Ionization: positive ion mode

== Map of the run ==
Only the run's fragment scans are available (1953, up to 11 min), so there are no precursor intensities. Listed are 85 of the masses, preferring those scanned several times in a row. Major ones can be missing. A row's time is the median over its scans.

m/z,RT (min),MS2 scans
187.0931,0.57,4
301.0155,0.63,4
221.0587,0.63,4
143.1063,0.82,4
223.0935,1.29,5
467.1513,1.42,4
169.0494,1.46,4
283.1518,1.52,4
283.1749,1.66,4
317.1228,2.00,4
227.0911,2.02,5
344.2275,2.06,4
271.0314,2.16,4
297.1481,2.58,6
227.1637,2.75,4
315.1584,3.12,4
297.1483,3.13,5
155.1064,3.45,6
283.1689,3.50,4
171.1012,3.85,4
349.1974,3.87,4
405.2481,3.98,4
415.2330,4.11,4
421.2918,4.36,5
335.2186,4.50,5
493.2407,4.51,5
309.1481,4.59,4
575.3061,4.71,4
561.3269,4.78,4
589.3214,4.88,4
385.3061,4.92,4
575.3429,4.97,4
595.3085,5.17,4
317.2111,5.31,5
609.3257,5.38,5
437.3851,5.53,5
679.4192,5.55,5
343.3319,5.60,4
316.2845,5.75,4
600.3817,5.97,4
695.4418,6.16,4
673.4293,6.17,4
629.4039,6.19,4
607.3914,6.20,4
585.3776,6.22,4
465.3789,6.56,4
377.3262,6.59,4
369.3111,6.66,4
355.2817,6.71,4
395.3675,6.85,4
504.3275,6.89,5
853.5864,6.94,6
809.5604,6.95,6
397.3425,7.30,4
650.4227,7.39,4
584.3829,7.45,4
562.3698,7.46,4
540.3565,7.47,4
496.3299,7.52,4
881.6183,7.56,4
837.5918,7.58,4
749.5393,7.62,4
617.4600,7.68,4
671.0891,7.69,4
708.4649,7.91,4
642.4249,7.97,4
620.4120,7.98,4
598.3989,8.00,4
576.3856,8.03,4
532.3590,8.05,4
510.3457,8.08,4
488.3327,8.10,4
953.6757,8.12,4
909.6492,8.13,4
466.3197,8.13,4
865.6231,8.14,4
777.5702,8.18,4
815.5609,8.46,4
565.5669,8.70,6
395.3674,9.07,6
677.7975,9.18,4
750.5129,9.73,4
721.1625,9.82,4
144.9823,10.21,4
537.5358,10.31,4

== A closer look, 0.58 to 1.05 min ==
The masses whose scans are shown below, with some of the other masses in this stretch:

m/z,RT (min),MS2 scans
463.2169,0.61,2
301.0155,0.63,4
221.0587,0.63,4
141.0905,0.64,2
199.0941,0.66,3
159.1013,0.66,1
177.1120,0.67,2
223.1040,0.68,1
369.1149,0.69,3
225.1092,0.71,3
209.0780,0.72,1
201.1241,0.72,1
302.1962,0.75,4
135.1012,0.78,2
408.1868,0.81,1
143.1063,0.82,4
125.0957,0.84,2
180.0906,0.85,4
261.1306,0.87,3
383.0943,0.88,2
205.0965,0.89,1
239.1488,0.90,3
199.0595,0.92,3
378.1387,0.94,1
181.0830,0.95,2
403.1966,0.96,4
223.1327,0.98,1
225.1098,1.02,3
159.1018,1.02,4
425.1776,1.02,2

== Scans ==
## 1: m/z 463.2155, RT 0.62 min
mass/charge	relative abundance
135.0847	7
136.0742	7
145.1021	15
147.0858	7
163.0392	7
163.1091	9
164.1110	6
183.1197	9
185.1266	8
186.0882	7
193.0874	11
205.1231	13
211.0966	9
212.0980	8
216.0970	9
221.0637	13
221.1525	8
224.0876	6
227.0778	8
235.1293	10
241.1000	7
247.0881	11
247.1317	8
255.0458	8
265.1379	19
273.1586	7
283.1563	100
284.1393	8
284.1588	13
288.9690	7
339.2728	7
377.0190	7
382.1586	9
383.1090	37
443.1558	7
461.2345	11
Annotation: Tentative composition C21H35O11+. A better scan would help confirm this.

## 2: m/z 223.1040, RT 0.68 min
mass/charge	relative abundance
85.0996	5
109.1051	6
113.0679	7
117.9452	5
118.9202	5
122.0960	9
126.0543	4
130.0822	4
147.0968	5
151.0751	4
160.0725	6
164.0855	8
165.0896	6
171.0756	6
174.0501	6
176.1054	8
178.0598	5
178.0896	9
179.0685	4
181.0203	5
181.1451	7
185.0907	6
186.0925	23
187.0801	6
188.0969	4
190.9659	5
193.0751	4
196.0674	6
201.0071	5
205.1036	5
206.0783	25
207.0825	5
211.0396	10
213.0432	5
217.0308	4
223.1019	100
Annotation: Low-mass fragments fit 171.0756 C7H11N2O3+, 126.0543 C6H8NO2+, 122.0960 C8H12N+.

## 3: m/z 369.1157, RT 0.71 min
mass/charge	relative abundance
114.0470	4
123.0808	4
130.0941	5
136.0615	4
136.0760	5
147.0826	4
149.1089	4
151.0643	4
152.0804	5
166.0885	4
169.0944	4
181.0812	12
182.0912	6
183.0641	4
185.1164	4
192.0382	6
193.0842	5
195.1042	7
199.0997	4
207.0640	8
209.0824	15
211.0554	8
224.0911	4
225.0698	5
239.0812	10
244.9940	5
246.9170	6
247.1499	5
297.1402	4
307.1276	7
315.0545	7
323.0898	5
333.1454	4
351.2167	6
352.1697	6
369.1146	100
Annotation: Mass differences fit C6H8O6 to 193.0842. Low-mass fragments fit 136.0615 C5H6N5+.

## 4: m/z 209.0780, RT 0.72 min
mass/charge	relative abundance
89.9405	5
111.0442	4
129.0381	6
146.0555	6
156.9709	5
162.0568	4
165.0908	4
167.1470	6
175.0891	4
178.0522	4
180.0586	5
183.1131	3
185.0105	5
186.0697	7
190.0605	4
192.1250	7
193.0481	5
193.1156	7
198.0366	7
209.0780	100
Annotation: Tentative composition C9H14NaO4+. Another ion of the same compound would help confirm this.

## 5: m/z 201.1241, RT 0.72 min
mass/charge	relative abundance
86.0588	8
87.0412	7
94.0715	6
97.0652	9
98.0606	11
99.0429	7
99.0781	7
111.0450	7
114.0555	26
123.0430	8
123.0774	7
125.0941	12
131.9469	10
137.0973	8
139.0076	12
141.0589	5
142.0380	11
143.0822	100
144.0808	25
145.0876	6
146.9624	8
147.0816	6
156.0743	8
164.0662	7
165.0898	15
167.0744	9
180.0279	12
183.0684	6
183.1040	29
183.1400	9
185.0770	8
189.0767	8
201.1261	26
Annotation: Tentative composition C9H17N2O3+. A better scan would help confirm this.

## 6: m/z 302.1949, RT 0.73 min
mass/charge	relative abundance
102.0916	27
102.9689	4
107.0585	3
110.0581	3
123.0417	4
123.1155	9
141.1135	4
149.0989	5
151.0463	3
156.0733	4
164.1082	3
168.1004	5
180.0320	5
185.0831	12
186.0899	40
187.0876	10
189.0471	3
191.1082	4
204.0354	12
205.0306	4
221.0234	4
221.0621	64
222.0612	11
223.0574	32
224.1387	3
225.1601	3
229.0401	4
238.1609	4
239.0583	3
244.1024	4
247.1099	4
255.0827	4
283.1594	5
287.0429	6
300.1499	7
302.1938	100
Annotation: Tentative composition C15H28NO5+. A better scan would help confirm this.

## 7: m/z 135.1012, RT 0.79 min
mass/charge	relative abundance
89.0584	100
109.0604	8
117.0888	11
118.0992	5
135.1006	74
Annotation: The ion is C6H15O3+. A better scan would help confirm this.

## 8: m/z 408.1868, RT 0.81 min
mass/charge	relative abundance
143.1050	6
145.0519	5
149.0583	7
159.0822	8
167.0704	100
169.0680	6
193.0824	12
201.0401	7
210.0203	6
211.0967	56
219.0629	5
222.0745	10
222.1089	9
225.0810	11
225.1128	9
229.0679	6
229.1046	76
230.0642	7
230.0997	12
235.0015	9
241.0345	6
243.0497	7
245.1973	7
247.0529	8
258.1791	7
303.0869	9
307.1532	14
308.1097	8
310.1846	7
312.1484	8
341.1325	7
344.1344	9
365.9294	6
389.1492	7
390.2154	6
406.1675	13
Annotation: Ion C17H30NO10+, likely [M+NH4]+ of C17H26O10; structure open. (p = 0.73).
Fragment ions: m/z 344.1344 C15H22NO8+ | m/z 310.1846 C13H28NO7+ (loss of C4H2O3) | m/z 222.0745 C11H12NO4+ | m/z 211.0967 C11H15O4+ | m/z 167.0704 C9H11O3+

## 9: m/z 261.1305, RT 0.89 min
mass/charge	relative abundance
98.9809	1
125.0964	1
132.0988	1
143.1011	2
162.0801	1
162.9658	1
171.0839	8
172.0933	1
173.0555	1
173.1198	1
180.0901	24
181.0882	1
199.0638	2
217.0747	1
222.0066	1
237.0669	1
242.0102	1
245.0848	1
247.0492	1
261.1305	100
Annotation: The ion is C10H22NaO6+. Another ion of the same compound would help confirm this.

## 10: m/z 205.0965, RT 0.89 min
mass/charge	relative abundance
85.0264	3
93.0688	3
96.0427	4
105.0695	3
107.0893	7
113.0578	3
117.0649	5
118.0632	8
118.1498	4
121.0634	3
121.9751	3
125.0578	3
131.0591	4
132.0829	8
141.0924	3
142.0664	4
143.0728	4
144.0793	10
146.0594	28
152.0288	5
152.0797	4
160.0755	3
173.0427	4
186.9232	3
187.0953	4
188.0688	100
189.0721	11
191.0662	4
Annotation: The ion is C11H13N2O2+. A better scan would help confirm this.

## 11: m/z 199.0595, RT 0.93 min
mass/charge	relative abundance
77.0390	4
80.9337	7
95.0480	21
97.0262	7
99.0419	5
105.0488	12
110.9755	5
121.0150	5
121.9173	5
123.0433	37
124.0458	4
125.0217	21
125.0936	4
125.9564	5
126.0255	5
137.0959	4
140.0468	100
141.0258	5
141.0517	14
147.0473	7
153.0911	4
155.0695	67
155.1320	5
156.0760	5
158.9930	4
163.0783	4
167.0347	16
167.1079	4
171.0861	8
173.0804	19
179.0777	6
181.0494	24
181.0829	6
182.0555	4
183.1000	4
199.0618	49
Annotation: Tentatively Syringic acid, COc1cc(C(=O)O)cc(OC)c1O or a related isomer (C9H10O5, [M+H]+). (p = 0.62). Class: Benzene and substituted derivatives. A better scan would help confirm this.
Fragment ions: m/z 199.0618 C9H11O5+ (precursor) | m/z 181.0494 C9H9O4+ (loss of H2O) | m/z 155.0695 C8H11O3+ (loss of CO2) | m/z 140.0468 C7H8O3+• | m/z 123.0433 C7H7O2+ (loss of C2H4O3) | m/z 95.0480 C6H7O+ | m/z 77.0390 C6H5+
Structure candidates for C9H10O5 [M+H]+, most likely first: Syringic acid, COc1cc(C(=O)O)cc(OC)c1O, p=0.30 | 3-Hydroxy-4,5-dimethoxybenzoic acid, COc1cc(C(=O)O)cc(O)c1OC, p=0.18 | something else, p=0.52

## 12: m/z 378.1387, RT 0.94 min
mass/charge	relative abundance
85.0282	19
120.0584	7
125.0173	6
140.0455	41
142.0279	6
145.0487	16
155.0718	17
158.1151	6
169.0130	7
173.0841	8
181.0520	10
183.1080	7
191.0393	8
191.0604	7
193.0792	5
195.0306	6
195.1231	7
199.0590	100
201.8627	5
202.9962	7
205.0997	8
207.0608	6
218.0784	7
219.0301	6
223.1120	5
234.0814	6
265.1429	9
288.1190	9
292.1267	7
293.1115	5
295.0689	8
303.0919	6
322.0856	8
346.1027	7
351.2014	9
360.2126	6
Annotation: Ion C15H24NO10+, likely [M+NH4]+ of C15H20O10; structure open. (p = 0.71).
Fragment ions: m/z 199.0590 C9H11O5+ | m/z 195.1231 C8H19O5+ | m/z 181.0520 C12H7NO+• | m/z 169.0130 C7H5O5+ | m/z 155.0718 C11H9N+• | m/z 145.0487 C6H9O4+ | m/z 140.0455 C7H8O3+• | m/z 85.0282 C4H5O2+

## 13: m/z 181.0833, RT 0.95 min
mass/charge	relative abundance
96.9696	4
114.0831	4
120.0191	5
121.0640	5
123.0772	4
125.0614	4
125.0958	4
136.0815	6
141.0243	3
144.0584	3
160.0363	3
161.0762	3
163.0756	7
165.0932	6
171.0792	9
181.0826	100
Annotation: Tentative composition C8H14NaO3+. A better scan would help confirm this.

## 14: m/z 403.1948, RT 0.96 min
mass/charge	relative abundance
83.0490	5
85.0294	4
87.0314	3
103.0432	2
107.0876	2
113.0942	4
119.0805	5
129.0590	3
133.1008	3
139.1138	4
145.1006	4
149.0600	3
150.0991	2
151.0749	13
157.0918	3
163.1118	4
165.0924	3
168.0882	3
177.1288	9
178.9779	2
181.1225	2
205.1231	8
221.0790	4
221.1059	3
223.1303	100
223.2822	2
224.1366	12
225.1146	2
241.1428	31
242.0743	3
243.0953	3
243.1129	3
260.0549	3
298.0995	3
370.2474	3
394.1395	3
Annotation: The ion is C19H31O9+. A better scan would help confirm this. Some main peaks are unassigned, so the spectrum may be mixed.

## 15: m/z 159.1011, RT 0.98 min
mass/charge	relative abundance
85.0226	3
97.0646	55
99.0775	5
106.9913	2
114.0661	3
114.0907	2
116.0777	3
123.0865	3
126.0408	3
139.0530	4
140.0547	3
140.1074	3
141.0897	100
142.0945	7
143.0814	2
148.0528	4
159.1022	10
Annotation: Ion C8H15O3+, likely [M+H]+ of C8H14O3; structure open. A better scan would help confirm this. (p = 0.90).
Fragment ions: m/z 159.1022 C8H15O3+ (precursor) | m/z 141.0897 C8H13O2+ (loss of H2O) | m/z 97.0646 C6H9O+ (loss of C2H6O2)

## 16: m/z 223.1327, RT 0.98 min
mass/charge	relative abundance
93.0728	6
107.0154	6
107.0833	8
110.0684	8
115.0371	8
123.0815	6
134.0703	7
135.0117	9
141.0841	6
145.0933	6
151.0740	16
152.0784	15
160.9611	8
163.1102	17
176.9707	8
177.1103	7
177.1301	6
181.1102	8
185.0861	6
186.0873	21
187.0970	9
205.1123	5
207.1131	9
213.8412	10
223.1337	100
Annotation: Tentative composition C13H19O3+. A better scan would help confirm this.

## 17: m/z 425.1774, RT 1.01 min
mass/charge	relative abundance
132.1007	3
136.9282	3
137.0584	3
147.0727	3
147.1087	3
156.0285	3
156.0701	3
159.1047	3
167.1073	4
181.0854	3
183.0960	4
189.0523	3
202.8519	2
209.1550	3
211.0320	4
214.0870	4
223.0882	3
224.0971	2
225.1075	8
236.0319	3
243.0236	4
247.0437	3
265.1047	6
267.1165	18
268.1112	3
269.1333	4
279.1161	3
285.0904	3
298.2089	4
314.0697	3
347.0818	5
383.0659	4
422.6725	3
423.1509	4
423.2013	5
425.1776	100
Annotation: Tentative composition C19H30NaO9+. Another ion of the same compound would help confirm this.

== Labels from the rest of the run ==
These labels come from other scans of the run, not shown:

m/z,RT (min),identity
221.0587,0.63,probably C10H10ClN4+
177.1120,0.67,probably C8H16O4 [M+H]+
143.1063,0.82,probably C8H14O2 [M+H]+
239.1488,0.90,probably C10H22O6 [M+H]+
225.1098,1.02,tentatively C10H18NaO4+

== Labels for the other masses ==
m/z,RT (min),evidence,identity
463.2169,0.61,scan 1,tentatively C21H35O11+
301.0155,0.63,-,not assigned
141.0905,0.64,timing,probably [M+H-2H2O]+ of the molecule that gives 177.1120 (C8H16O4)
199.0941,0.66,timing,probably [M+Na]+ of the molecule that gives 177.1120 (C8H16O4)
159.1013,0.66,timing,probably [M+H-H2O]+ of the molecule that gives 177.1120 (C8H16O4)
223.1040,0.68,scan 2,not assigned
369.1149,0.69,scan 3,not assigned
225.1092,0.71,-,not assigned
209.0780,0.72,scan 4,tentatively C9H14NaO4+
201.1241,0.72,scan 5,tentatively C9H17N2O3+
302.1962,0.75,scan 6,tentatively C15H28NO5+
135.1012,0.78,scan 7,probably C6H15O3+
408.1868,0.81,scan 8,probably C17H26O10 [M+NH4]+
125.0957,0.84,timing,probably [M+H-H2O]+ of the molecule that gives 143.1063 (C8H14O2)
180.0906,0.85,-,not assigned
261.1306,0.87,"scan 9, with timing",probably [M+Na]+ of the molecule that gives 239.1488 (C10H22O6)
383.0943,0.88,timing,probably [M+Na]+ of the molecule that gives 378.1387 (C15H20O10)
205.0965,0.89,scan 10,probably C11H13N2O2+
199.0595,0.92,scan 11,"tentatively Syringic acid or an isomer, C9H10O5 [M+H]+"
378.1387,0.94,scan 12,probably C15H20O10 [M+NH4]+
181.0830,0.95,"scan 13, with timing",probably [M+Na]+ of the molecule that gives 159.1018 (C8H14O3)
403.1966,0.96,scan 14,probably C19H31O9+ (the spectrum may be mixed)
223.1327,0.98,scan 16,tentatively C13H19O3+
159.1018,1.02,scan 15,probably C8H14O3 [M+H]+
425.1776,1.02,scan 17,tentatively C19H30NaO9+

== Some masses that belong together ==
- At 0.67 min, 4 masses probably come from one molecule, C8H16O4: 177.1120 [M+H]+, 199.0941 [M+Na]+, 159.1013 [M+H-H2O]+ and 141.0905 [M+H-2H2O]+.
- At 0.82 min, 2 masses probably come from one molecule, C8H14O2: 143.1063 [M+H]+ and 125.0957 [M+H-H2O]+.
- At 0.90 min, 2 masses probably come from one molecule, C10H22O6: 239.1488 [M+H]+ and 261.1306 [M+Na]+.
- At 0.94 min, 2 masses probably come from one molecule, C15H20O10: 378.1387 [M+NH4]+ and 383.0943 [M+Na]+.
- At 1.02 min, 2 masses probably come from one molecule, C8H14O3: 159.1018 [M+H]+ and 181.0830 [M+Na]+.